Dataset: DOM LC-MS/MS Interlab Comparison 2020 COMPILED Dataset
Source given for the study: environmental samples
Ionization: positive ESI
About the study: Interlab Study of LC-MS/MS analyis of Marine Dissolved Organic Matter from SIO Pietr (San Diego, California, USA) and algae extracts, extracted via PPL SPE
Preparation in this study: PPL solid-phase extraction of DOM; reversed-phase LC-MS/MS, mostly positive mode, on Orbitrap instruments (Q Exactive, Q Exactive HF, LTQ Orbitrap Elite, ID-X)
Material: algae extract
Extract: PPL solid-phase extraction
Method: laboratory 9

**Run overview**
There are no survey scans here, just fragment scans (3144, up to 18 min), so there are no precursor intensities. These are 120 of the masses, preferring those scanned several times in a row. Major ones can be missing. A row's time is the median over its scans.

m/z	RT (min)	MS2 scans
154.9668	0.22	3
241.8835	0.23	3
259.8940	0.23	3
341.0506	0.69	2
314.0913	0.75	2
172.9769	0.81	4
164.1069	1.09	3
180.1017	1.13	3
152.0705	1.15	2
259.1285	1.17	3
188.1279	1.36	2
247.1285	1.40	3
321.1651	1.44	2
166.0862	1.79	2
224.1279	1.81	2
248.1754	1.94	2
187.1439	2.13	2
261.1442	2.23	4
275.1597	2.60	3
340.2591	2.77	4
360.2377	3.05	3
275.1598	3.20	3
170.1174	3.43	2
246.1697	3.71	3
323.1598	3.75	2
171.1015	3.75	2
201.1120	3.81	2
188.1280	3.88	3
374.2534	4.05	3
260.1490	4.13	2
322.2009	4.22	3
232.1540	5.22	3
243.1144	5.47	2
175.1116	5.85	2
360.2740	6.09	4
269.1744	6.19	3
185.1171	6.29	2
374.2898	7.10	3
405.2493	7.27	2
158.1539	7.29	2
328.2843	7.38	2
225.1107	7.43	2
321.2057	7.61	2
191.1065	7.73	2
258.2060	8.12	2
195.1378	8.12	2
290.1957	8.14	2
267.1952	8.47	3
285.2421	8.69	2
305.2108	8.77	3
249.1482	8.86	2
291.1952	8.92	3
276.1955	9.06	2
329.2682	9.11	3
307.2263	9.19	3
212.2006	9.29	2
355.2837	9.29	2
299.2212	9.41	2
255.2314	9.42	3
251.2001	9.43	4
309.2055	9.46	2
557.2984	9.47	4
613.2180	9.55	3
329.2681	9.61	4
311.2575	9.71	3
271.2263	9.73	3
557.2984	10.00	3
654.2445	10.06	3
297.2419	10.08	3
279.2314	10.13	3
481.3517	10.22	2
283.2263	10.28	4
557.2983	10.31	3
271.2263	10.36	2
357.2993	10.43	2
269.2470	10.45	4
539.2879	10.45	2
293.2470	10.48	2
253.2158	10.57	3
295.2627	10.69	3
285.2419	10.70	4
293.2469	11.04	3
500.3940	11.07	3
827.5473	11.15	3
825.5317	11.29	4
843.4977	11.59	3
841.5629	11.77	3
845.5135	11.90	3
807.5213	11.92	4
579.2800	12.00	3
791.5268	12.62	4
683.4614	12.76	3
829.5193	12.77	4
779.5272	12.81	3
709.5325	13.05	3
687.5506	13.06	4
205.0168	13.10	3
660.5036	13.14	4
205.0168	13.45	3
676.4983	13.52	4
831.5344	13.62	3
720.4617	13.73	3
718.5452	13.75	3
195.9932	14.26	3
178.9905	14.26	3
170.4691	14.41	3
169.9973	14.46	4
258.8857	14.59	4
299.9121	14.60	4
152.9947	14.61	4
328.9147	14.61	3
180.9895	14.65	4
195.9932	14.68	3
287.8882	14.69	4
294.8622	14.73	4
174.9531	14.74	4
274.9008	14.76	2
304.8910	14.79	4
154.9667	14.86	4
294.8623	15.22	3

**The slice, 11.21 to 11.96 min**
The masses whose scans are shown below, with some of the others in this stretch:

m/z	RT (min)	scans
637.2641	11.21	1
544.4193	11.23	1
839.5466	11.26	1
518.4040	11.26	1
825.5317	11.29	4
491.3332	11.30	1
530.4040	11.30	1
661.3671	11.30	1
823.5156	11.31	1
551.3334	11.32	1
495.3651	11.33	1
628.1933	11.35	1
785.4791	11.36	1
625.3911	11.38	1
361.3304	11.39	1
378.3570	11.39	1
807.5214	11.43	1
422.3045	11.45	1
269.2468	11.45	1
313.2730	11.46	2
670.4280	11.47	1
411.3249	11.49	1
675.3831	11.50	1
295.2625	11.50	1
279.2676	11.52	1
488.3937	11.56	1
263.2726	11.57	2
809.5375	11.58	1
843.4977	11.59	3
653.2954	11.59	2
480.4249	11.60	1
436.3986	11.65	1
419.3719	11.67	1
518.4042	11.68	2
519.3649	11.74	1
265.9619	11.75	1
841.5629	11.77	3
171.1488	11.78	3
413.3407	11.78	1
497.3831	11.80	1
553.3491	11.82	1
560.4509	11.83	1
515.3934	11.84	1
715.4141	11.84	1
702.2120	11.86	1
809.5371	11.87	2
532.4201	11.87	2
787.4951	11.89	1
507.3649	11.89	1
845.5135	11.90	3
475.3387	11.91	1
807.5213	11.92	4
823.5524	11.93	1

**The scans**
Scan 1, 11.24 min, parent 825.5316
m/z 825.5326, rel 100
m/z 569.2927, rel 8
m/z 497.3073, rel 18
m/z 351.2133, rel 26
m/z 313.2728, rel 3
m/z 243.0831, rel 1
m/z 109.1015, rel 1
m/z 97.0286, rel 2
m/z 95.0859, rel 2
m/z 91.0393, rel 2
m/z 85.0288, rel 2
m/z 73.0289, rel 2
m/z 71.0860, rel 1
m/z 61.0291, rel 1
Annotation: Low-mass fragments fit 97.0286 C5H5O2+, 95.0859 C7H11+, 91.0393 C3H7O3+, 85.0288 C4H5O2+, 73.0289 C3H5O2+, 71.0860 C5H11+. No formula scored well. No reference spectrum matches.

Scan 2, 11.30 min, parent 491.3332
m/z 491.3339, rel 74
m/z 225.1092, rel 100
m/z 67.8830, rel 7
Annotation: Ion formula probably C27H48NaO6+. This ion alone may not settle the call. (p = 0.86).
Fragment ions: 225.1092 C10H18NaO4+ | 491.3339 precursor

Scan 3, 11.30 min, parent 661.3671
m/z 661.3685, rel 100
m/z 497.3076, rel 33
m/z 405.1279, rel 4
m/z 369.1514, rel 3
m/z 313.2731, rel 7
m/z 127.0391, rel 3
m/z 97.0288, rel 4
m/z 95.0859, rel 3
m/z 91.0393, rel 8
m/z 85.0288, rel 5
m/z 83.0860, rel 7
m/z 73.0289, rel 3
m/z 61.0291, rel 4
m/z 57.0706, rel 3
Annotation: Low-mass fragments fit 127.0391 C6H7O3+, 97.0288 C5H5O2+, 95.0859 C7H11+, 91.0393 C3H7O3+, 85.0288 C4H5O2+, 83.0860 C6H11+, 73.0289 C3H5O2+. No formula scored well. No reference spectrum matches.

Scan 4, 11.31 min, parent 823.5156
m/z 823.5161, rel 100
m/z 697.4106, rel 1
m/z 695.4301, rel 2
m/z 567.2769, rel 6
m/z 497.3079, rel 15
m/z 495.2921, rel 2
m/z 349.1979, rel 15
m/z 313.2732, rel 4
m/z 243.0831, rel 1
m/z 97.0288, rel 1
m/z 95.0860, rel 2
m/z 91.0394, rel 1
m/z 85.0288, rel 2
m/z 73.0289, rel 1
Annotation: Low-mass fragments fit 97.0288 C5H5O2+, 95.0860 C7H11+, 91.0394 C3H7O3+, 85.0288 C4H5O2+, 73.0289 C3H5O2+. No formula scored well. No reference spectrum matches.

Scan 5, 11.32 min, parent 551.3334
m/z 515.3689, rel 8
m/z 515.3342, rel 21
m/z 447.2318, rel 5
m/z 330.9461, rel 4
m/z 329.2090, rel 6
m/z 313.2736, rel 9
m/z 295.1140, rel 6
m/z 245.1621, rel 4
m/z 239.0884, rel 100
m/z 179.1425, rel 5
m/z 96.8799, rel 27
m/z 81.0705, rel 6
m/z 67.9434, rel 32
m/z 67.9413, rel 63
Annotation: Composition C29H52KO7+; not identified further. This ion alone may not settle the call.

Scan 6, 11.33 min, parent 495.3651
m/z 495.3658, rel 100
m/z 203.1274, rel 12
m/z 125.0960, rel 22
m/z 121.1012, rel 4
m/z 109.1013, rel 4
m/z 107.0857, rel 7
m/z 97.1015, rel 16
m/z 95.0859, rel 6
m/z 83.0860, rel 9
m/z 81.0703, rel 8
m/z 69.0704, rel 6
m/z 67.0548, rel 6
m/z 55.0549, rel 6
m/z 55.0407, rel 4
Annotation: Ion formula probably C29H51O6+. (p = 0.62).
Fragment ions: 55.0549 C4H7+ | 67.0548 C5H7+ | 69.0704 C5H9+ | 81.0703 C6H9+ | 83.0860 C6H11+ | 95.0859 C7H11+ | 97.1015 C7H13+ | 107.0857 C8H11+ | 109.1013 C8H13+ | 121.1012 C9H13+ | 125.0960 C8H13O+ | 203.1274 C10H19O4+ | 495.3658 precursor

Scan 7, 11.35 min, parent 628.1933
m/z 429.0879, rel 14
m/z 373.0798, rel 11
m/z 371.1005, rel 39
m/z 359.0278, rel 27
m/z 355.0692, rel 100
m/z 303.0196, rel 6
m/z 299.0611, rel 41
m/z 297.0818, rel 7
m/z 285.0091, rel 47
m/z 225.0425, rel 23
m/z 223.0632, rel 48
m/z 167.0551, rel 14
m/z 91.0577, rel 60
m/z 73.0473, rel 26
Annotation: Likely siloxane background ion. (p = 0.95)

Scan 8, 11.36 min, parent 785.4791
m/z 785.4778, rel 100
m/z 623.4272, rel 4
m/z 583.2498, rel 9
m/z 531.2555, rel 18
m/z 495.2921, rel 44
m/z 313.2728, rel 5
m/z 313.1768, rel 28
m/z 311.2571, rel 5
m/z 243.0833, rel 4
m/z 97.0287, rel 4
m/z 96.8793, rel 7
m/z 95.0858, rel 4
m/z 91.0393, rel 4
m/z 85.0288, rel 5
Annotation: Low-mass fragments fit 97.0287 C5H5O2+, 95.0858 C7H11+, 91.0393 C3H7O3+, 85.0288 C4H5O2+. No formula scored well. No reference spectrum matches.

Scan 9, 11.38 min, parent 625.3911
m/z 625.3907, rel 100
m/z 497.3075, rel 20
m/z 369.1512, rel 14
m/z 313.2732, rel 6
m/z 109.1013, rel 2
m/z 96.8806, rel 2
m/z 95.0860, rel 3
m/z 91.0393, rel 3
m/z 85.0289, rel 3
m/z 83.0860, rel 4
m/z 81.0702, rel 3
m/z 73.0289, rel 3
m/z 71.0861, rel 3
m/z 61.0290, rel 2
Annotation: Low-mass fragments fit 109.1013 C8H13+, 95.0860 C7H11+, 91.0393 C3H7O3+, 85.0289 C4H5O2+, 83.0860 C6H11+, 81.0702 C6H9+, 73.0289 C3H5O2+, 71.0861 C5H11+. Tentative formulas, best first: C38H57O5S+ 0.15. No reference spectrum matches.

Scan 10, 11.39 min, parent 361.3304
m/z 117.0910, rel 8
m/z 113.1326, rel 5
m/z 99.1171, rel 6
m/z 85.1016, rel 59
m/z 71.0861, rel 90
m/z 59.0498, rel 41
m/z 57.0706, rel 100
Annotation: [M+H]+ of C21H44O4; a weak lead is 1-[1-(1-dodecoxypropan-2-yloxy)propan-2-yloxy]propan-2-ol, CCCCCCCCCCCCOCC(C)OCC(C)OCC(C)O or something close to it. (p = 0.53).
Fragment ions: 57.0706 C4H9+ | 59.0498 C3H7O+ | 71.0861 C5H11+ | 85.1016 C6H13+ | 99.1171 C7H15+ | 113.1326 C8H17+ | 117.0910 C6H13O2+

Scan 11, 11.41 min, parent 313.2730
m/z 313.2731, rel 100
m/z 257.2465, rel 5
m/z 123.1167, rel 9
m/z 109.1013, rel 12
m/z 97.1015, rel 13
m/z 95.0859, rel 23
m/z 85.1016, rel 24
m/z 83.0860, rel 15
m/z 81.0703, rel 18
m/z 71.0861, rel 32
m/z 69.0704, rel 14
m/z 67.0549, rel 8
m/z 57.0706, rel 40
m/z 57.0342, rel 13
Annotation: Probably MG 16:0, C19H38O4, as [M+H-H2O]+. (p = 0.83).
Fragment ions: 57.0342 C3H5O+ | 57.0706 C4H9+ | 67.0549 C5H7+ | 69.0704 C5H9+ | 71.0861 C5H11+ | 81.0703 C6H9+ | 83.0860 C6H11+ | 85.1016 C6H13+ | 95.0859 C7H11+ | 97.1015 C7H13+ | 109.1013 C8H13+ | 123.1167 C9H15+ | 313.2731 precursor

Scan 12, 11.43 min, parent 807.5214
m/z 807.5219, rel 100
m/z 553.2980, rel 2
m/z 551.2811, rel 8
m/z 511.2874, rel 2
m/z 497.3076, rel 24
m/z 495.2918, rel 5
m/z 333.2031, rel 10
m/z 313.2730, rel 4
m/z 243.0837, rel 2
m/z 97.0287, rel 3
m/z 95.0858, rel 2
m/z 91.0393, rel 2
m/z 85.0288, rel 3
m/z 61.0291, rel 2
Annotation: Ion formula probably C43H76NaO12+. (p = 0.69).
Fragment ions: 61.0291 C2H5O2+ | 85.0288 C4H5O2+ | 91.0393 C3H7O3+ | 95.0858 C7H11+ | 97.0287 C5H5O2+ | 243.0837 C9H16NaO6+ | 333.2031 C18H30NaO4+ | 495.2918 C25H44NaO8+ | 497.3076 C25H46NaO8+ | 511.2874 C25H44NaO9+ | 553.2980 C27H46NaO10+ | 807.5219 precursor

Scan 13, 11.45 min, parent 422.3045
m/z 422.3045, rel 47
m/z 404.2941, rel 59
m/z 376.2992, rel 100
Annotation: Likely formula C28H39NO2 ([M+H]+, ion C28H40NO2+). (p = 0.71).
Fragment ions: 376.2992 C27H38N+ loss of CH2O2 | 404.2941 C28H38NO+ loss of H2O | 422.3045 precursor

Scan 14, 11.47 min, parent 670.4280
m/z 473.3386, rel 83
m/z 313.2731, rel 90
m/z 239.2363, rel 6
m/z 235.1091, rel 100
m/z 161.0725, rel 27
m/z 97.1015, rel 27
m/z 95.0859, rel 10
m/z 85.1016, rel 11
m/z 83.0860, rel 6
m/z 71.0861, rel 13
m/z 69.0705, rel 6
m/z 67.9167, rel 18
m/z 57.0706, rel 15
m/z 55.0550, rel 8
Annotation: Tentative formulas, best first: C32H65NO11P+ 0.78. Under C32H65NO11P+: assigned ions: 473.3386 C26H50O5P+, 313.2731 C19H37O3+, 239.2363 C16H31O+, 235.1091 C10H20O4P+, 97.1015 C7H13+, 95.0859 C7H11+, 85.1016 C6H13+, 83.0860 C6H11+, 71.0861 C5H11+, 69.0705 C5H9+, 57.0706 C4H9+, 55.0550 C4H7+. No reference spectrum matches.

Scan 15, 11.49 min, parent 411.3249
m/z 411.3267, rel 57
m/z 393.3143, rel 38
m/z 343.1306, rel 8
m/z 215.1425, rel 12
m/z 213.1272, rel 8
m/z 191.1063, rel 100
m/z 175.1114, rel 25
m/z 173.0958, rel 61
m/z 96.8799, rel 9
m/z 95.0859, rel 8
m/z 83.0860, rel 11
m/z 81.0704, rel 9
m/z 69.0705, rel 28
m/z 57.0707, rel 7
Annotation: [M+H]+ of C28H42O2; a weak lead is CC(C)C(C)C=CC(C)C1CCC2C3=C(CCC21C)C1(C)CCC(O)CC1=CC3=O or something close to it. (p = 0.52).
Fragment ions: 57.0707 C4H9+ | 69.0705 C5H9+ | 81.0704 C6H9+ | 83.0860 C6H11+ | 95.0859 C7H11+ | 173.0958 C12H13O+ | 175.1114 C12H15O+ | 191.1063 C12H15O2+ | 213.1272 C15H17O+ | 215.1425 C15H19O+ | 411.3267 precursor
Candidates, with the chance of each: 0.26 CC(C)C(C)C=CC(C)C1CCC2C3=C(CCC21C)C1(C)CCC(O)CC1=CC3=O as [M+H]+ | 0.04 Ergosterol peroxide, CC(C)C(C)C=CC(C)C1CCC2C1(C)CCC1C23C=CC2(CC(O)CCC12C)OO3 as [M+H-H2O]+ | 0.70 none of these

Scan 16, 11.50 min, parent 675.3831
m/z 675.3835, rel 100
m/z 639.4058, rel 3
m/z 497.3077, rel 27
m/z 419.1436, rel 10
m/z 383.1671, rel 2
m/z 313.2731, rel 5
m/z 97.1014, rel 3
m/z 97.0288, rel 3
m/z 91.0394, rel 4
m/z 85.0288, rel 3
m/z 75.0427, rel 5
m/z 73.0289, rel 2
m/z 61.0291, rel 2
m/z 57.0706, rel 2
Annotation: Low-mass fragments fit 97.1014 C7H13+, 97.0288 C5H5O2+, 91.0394 C3H7O3+, 85.0288 C4H5O2+, 73.0289 C3H5O2+. No formula scored well. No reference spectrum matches.

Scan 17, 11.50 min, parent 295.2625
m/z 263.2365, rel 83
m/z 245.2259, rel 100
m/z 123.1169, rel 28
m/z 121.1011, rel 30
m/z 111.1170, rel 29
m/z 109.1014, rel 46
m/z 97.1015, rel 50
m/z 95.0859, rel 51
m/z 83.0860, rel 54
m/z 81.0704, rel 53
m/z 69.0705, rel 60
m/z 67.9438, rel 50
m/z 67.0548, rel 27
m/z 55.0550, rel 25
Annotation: Tentatively the lipid FA 18:1;O methyl ester (C19H36O3, [M+H-H2O]+). (p = 0.66).
Fragment ions: 55.0550 C4H7+ | 67.0548 C5H7+ | 69.0705 C5H9+ | 81.0704 C6H9+ | 83.0860 C6H11+ | 95.0859 C7H11+ | 97.1015 C7H13+ | 109.1014 C8H13+ | 111.1170 C8H15+ | 121.1011 C9H13+ | 123.1169 C9H15+ | 245.2259 C18H29+ | 263.2365 C18H31O+ loss of CH4O

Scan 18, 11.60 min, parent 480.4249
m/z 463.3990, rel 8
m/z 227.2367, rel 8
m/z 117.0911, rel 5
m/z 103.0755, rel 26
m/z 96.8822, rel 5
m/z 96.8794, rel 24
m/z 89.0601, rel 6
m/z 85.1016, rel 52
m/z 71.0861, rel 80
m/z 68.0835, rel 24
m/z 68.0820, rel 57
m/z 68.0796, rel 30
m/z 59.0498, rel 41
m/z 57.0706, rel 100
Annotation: Likely formula C26H54O6 ([M+NH4]+, ion C26H58NO6+). (p = 0.86).
Fragment ions: 57.0706 C4H9+ | 59.0498 C3H7O+ | 71.0861 C5H11+ | 85.1016 C6H13+ | 103.0755 C5H11O2+ | 117.0911 C6H13O2+ | 227.2367 C15H31O+ | 463.3990 C26H55O6+ loss of NH3
Candidates for C26H54O6 [M+NH4]+, with the chance of each: 0.06 CCCCCCCCCCCCOCC(C)OCC(C)OCC(C)OCC(C)OCCO (in silico) | 0.05 CCCCCCCCCCCOCC(C)OCC(C)OCC(C)OCC(C)OCC(C)O (in silico) | 0.89 none of these

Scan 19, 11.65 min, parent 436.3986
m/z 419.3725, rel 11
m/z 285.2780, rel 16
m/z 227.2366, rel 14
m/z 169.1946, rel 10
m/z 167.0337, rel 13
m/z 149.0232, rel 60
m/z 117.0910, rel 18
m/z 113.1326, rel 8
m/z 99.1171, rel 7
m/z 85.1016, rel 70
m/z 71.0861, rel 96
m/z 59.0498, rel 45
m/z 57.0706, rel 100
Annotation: [M+NH4]+ of C24H50O5; a weak lead is CCCCCCCCCCCCOCC(C)OCC(C)OCC(C)OCC(C)O or something close to it. (p = 0.51).
Fragment ions: 57.0706 C4H9+ | 59.0498 C3H7O+ | 71.0861 C5H11+ | 85.1016 C6H13+ | 99.1171 C7H15+ | 113.1326 C8H17+ | 117.0910 C6H13O2+ | 169.1946 C12H25+ | 227.2366 C15H31O+ | 419.3725 C24H51O5+ loss of NH3
Candidates for C24H50O5 [M+NH4]+, with the chance of each: 0.43 CCCCCCCCCCCCOCC(C)OCC(C)OCC(C)OCC(C)O | 0.21 2-[2-[2-(2-dodecoxypropoxy)propoxy]propoxy]propan-1-ol, CCCCCCCCCCCCOC(C)COC(C)COC(C)COC(C)CO | 0.36 none of these

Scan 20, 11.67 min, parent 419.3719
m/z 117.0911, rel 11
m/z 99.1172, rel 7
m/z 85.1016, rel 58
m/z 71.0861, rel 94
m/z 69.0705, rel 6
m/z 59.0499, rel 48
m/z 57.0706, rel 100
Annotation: Comes out with scan 19, and together they fit one molecule, C24H50O5, as [M+NH4]+ there and [M+H]+ here. [M+H]+ of C24H50O5; a weak lead is CCCCCCCCCCCCOCC(C)OCC(C)OCC(C)OCC(C)O or something close to it. (p = 0.51). Likely class: Organooxygen compounds.
Fragment ions: 57.0706 C4H9+ | 59.0499 C3H7O+ | 69.0705 C5H9+ | 71.0861 C5H11+ | 85.1016 C6H13+ | 99.1172 C7H15+ | 117.0911 C6H13O2+
Candidates for C24H50O5 [M+H]+, with the chance of each: 0.36 CCCCCCCCCCCCOCC(C)OCC(C)OCC(C)OCC(C)O | 0.20 2-[2-[2-(2-dodecoxypropoxy)propoxy]propoxy]propan-1-ol, CCCCCCCCCCCCOC(C)COC(C)COC(C)COC(C)CO | 0.44 none of these

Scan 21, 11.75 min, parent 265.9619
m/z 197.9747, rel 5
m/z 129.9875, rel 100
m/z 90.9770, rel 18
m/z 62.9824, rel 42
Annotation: Likely inorganic or metal-containing ion. (p = 0.80)

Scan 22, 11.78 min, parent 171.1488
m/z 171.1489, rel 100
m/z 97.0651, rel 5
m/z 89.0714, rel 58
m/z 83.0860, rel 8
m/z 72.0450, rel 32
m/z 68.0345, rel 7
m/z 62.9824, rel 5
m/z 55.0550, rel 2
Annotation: Likely formula C9H18N2O ([M+H]+, ion C9H19N2O+). (p = 0.89).
Fragment ions: 55.0550 C4H7+ | 72.0450 C3H6NO+ loss of C6H13N | 83.0860 C6H11+ loss of C3H8N2O | 89.0714 C3H9N2O+ loss of C6H10 | 97.0651 C6H9O+ loss of C3H10N2 | 171.1489 precursor
Candidates for C9H18N2O [M+H]+, with the chance of each: 0.28 3-Cyclohexyl-1,1-dimethylurea, CN(C)C(=O)NC1CCCCC1 | 0.72 none of these

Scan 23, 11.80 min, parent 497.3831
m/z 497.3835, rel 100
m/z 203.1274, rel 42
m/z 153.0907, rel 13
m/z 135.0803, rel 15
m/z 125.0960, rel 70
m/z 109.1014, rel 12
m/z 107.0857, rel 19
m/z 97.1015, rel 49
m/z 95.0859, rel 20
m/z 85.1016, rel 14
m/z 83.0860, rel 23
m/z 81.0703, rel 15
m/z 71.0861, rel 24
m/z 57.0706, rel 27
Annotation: Ion formula probably C29H53O6+. (p = 0.80).
Fragment ions: 57.0706 C4H9+ | 71.0861 C5H11+ | 81.0703 C6H9+ | 83.0860 C6H11+ | 85.1016 C6H13+ | 95.0859 C7H11+ | 97.1015 C7H13+ | 107.0857 C8H11+ | 109.1014 C8H13+ | 125.0960 C8H13O+ | 135.0803 C9H11O+ | 153.0907 C9H13O2+ | 203.1274 C10H19O4+ | 497.3835 precursor

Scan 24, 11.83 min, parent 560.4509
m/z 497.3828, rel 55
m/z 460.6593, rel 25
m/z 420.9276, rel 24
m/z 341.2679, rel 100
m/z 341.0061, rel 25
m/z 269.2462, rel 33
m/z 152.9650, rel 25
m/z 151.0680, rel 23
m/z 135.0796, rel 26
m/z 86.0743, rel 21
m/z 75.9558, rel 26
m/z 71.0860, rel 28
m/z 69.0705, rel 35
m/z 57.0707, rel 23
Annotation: Ion formula probably C29H63NNaO7+. This ion alone may not settle the call.

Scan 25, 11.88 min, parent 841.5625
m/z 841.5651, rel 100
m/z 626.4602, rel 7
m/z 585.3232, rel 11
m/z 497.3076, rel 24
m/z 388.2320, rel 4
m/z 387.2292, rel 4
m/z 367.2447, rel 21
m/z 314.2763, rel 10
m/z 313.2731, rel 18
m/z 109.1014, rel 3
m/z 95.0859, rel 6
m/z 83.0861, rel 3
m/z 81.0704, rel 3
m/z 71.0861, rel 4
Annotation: Likely formula C44H82O13 ([M+Na]+, ion C44H82NaO13+). (p = 0.81).
Fragment ions: 71.0861 C5H11+ | 81.0704 C6H9+ | 83.0861 C6H11+ | 95.0859 C7H11+ | 109.1014 C8H13+ | 313.2731 C19H37O3+ | 367.2447 C19H36NaO5+ | 497.3076 C25H46NaO8+ | 841.5651 precursor

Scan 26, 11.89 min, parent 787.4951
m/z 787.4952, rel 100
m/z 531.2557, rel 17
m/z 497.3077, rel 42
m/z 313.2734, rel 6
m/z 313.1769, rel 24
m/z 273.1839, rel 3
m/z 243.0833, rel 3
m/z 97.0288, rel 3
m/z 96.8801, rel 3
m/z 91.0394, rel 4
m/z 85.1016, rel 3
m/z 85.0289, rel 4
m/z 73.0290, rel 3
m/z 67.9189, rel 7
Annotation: Likely formula C43H72O11 ([M+Na]+, ion C43H72NaO11+). (p = 0.83).
Fragment ions: 73.0290 C3H5O2+ | 85.0289 C4H5O2+ | 85.1016 C6H13+ | 91.0394 C3H7O3+ | 97.0288 C5H5O2+ | 243.0833 C9H16NaO6+ | 313.1769 C18H26NaO3+ | 313.2734 C19H37O3+ | 497.3077 C25H46NaO8+ | 531.2557 C27H40NaO9+ | 787.4952 precursor

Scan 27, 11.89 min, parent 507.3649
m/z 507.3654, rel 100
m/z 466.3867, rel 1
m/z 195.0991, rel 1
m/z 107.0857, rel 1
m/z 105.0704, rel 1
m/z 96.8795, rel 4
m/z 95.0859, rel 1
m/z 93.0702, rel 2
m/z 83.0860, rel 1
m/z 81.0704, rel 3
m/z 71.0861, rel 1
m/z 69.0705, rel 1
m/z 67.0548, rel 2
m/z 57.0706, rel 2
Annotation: Likely formula C28H52O6 ([M+Na]+, ion C28H52NaO6+). This ion alone may not settle the call. (p = 0.92).
Fragment ions: 57.0706 C4H9+ | 67.0548 C5H7+ | 69.0705 C5H9+ | 71.0861 C5H11+ | 81.0704 C6H9+ | 83.0860 C6H11+ | 93.0702 C7H9+ | 95.0859 C7H11+ | 105.0704 C8H9+ | 107.0857 C8H11+ | 195.0991 C9H16NaO3+ | 507.3654 precursor

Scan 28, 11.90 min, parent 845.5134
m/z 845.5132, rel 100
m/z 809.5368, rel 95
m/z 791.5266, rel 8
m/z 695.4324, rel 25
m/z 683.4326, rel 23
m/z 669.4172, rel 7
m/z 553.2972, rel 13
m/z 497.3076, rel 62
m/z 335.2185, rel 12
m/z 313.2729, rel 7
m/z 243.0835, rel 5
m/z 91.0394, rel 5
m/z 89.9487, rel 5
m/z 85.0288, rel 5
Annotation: Low-mass fragments fit 91.0394 C3H7O3+, 85.0288 C4H5O2+. No formula scored well. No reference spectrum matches.

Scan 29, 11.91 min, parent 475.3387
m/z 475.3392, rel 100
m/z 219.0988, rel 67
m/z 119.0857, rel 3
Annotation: Ion formula probably C27H48NaO5+. (p = 0.81).
Fragment ions: 119.0857 C9H11+ | 219.0988 C11H16NaO3+ | 475.3392 precursor

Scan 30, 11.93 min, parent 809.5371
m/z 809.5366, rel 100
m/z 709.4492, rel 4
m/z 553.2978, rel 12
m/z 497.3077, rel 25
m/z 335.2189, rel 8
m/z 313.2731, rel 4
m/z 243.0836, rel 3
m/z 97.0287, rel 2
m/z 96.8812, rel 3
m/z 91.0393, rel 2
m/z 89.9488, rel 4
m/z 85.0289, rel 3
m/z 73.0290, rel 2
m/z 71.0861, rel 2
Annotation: Low-mass fragments fit 97.0287 C5H5O2+, 91.0393 C3H7O3+, 85.0289 C4H5O2+, 73.0290 C3H5O2+, 71.0861 C5H11+. No formula scored well. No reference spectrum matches.

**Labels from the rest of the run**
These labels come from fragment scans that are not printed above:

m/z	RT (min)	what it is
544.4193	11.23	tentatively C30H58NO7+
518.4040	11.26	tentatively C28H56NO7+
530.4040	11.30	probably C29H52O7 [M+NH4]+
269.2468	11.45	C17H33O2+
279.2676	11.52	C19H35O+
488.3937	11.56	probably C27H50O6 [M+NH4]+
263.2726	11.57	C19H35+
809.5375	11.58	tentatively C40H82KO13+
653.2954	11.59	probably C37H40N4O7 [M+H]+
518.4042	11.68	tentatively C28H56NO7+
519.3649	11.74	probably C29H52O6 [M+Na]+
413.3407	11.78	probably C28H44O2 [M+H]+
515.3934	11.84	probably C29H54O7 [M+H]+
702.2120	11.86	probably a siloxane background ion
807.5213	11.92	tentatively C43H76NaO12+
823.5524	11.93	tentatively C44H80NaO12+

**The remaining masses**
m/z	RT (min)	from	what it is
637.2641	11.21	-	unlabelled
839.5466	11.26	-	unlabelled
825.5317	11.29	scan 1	unlabelled
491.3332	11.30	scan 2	tentatively C27H48NaO6+
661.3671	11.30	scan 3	unlabelled
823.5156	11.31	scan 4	unlabelled
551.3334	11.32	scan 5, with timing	probably [M+K]+ of the molecule that gives 530.4040 (C29H52O7)
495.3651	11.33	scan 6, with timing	probably [M+H-H2O]+ of the molecule that gives 530.4040 (C29H52O7)
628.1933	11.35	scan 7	probably a siloxane background ion
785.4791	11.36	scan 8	unlabelled
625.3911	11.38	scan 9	unlabelled
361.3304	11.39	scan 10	tentatively 1-[1-(1-dodecoxypropan-2-yloxy)propan-2-yloxy]propan-2-ol or an isomer, C21H44O4 [M+H]+, usually a lab contaminant
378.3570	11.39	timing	probably [M+NH4]+ of the molecule that gives 361.3304 (C21H44O4), usually a lab contaminant
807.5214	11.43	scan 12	tentatively C43H76NaO12+
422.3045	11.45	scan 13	probably C28H39NO2 [M+H]+
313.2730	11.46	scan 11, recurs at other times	likely MG 16:0, C19H38O4 [M+H-H2O]+ (perhaps background, or a peak's tail)
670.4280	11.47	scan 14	unlabelled
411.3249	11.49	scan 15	tentatively CC(C)C(C)C=CC(C)C1CCC2C3=C(CCC21C)C1(C)CCC(O)CC1=CC3=O or an isomer, C28H42O2 [M+H]+
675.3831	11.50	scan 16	unlabelled
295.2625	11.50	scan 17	tentatively FA 18:1;O methyl ester, C19H36O3 [M+H-H2O]+
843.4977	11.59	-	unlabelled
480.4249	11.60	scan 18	probably C26H54O6 [M+NH4]+
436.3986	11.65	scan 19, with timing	probably [M+NH4]+ of the molecule that gives 419.3719 (tentatively CCCCCCCCCCCCOCC(C)OCC(C)OCC(C)OCC(C)O or an isomer), usually a lab contaminant
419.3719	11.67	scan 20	tentatively CCCCCCCCCCCCOCC(C)OCC(C)OCC(C)OCC(C)O or an isomer, C24H50O5 [M+H]+, usually a lab contaminant
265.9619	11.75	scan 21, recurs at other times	probably an inorganic or metal-containing ion (perhaps background, or a peak's tail)
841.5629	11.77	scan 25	probably C44H82O13 [M+Na]+
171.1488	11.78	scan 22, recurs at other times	probably C9H18N2O [M+H]+ (perhaps background, or a peak's tail)
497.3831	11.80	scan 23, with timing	probably [M+H-H2O]+ of the molecule that gives 515.3934 (C29H54O7)
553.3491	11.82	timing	probably [M+K]+ of the molecule that gives 515.3934 (C29H54O7)
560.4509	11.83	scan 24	tentatively C29H63NNaO7+
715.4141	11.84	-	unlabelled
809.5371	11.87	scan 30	unlabelled
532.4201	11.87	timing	probably [M+NH4]+ of the molecule that gives 515.3934 (C29H54O7)
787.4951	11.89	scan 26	probably C43H72O11 [M+Na]+
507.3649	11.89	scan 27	probably C28H52O6 [M+Na]+
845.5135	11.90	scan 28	unlabelled
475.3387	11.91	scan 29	tentatively C27H48NaO5+

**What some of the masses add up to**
- At 11.30 min, 3 masses probably come from one molecule, C29H52O7: 530.4040 [M+NH4]+, 551.3334 [M+K]+ and 495.3651 [M+H-H2O]+.
- At 11.39 min, 2 masses probably come from one molecule, tentatively 1-[1-(1-dodecoxypropan-2-yloxy)propan-2-yloxy]propan-2-ol or an isomer (C21H44O4), usually a lab contaminant: 361.3304 [M+H]+ and 378.3570 [M+NH4]+.
- At 11.67 min, 2 masses probably come from one molecule, tentatively CCCCCCCCCCCCOCC(C)OCC(C)OCC(C)OCC(C)O or an isomer (C24H50O5), usually a lab contaminant: 419.3719 [M+H]+ and 436.3986 [M+NH4]+.
- At 11.84 min, 4 masses probably come from one molecule, C29H54O7: 515.3934 [M+H]+, 532.4201 [M+NH4]+, 553.3491 [M+K]+ and 497.3831 [M+H-H2O]+.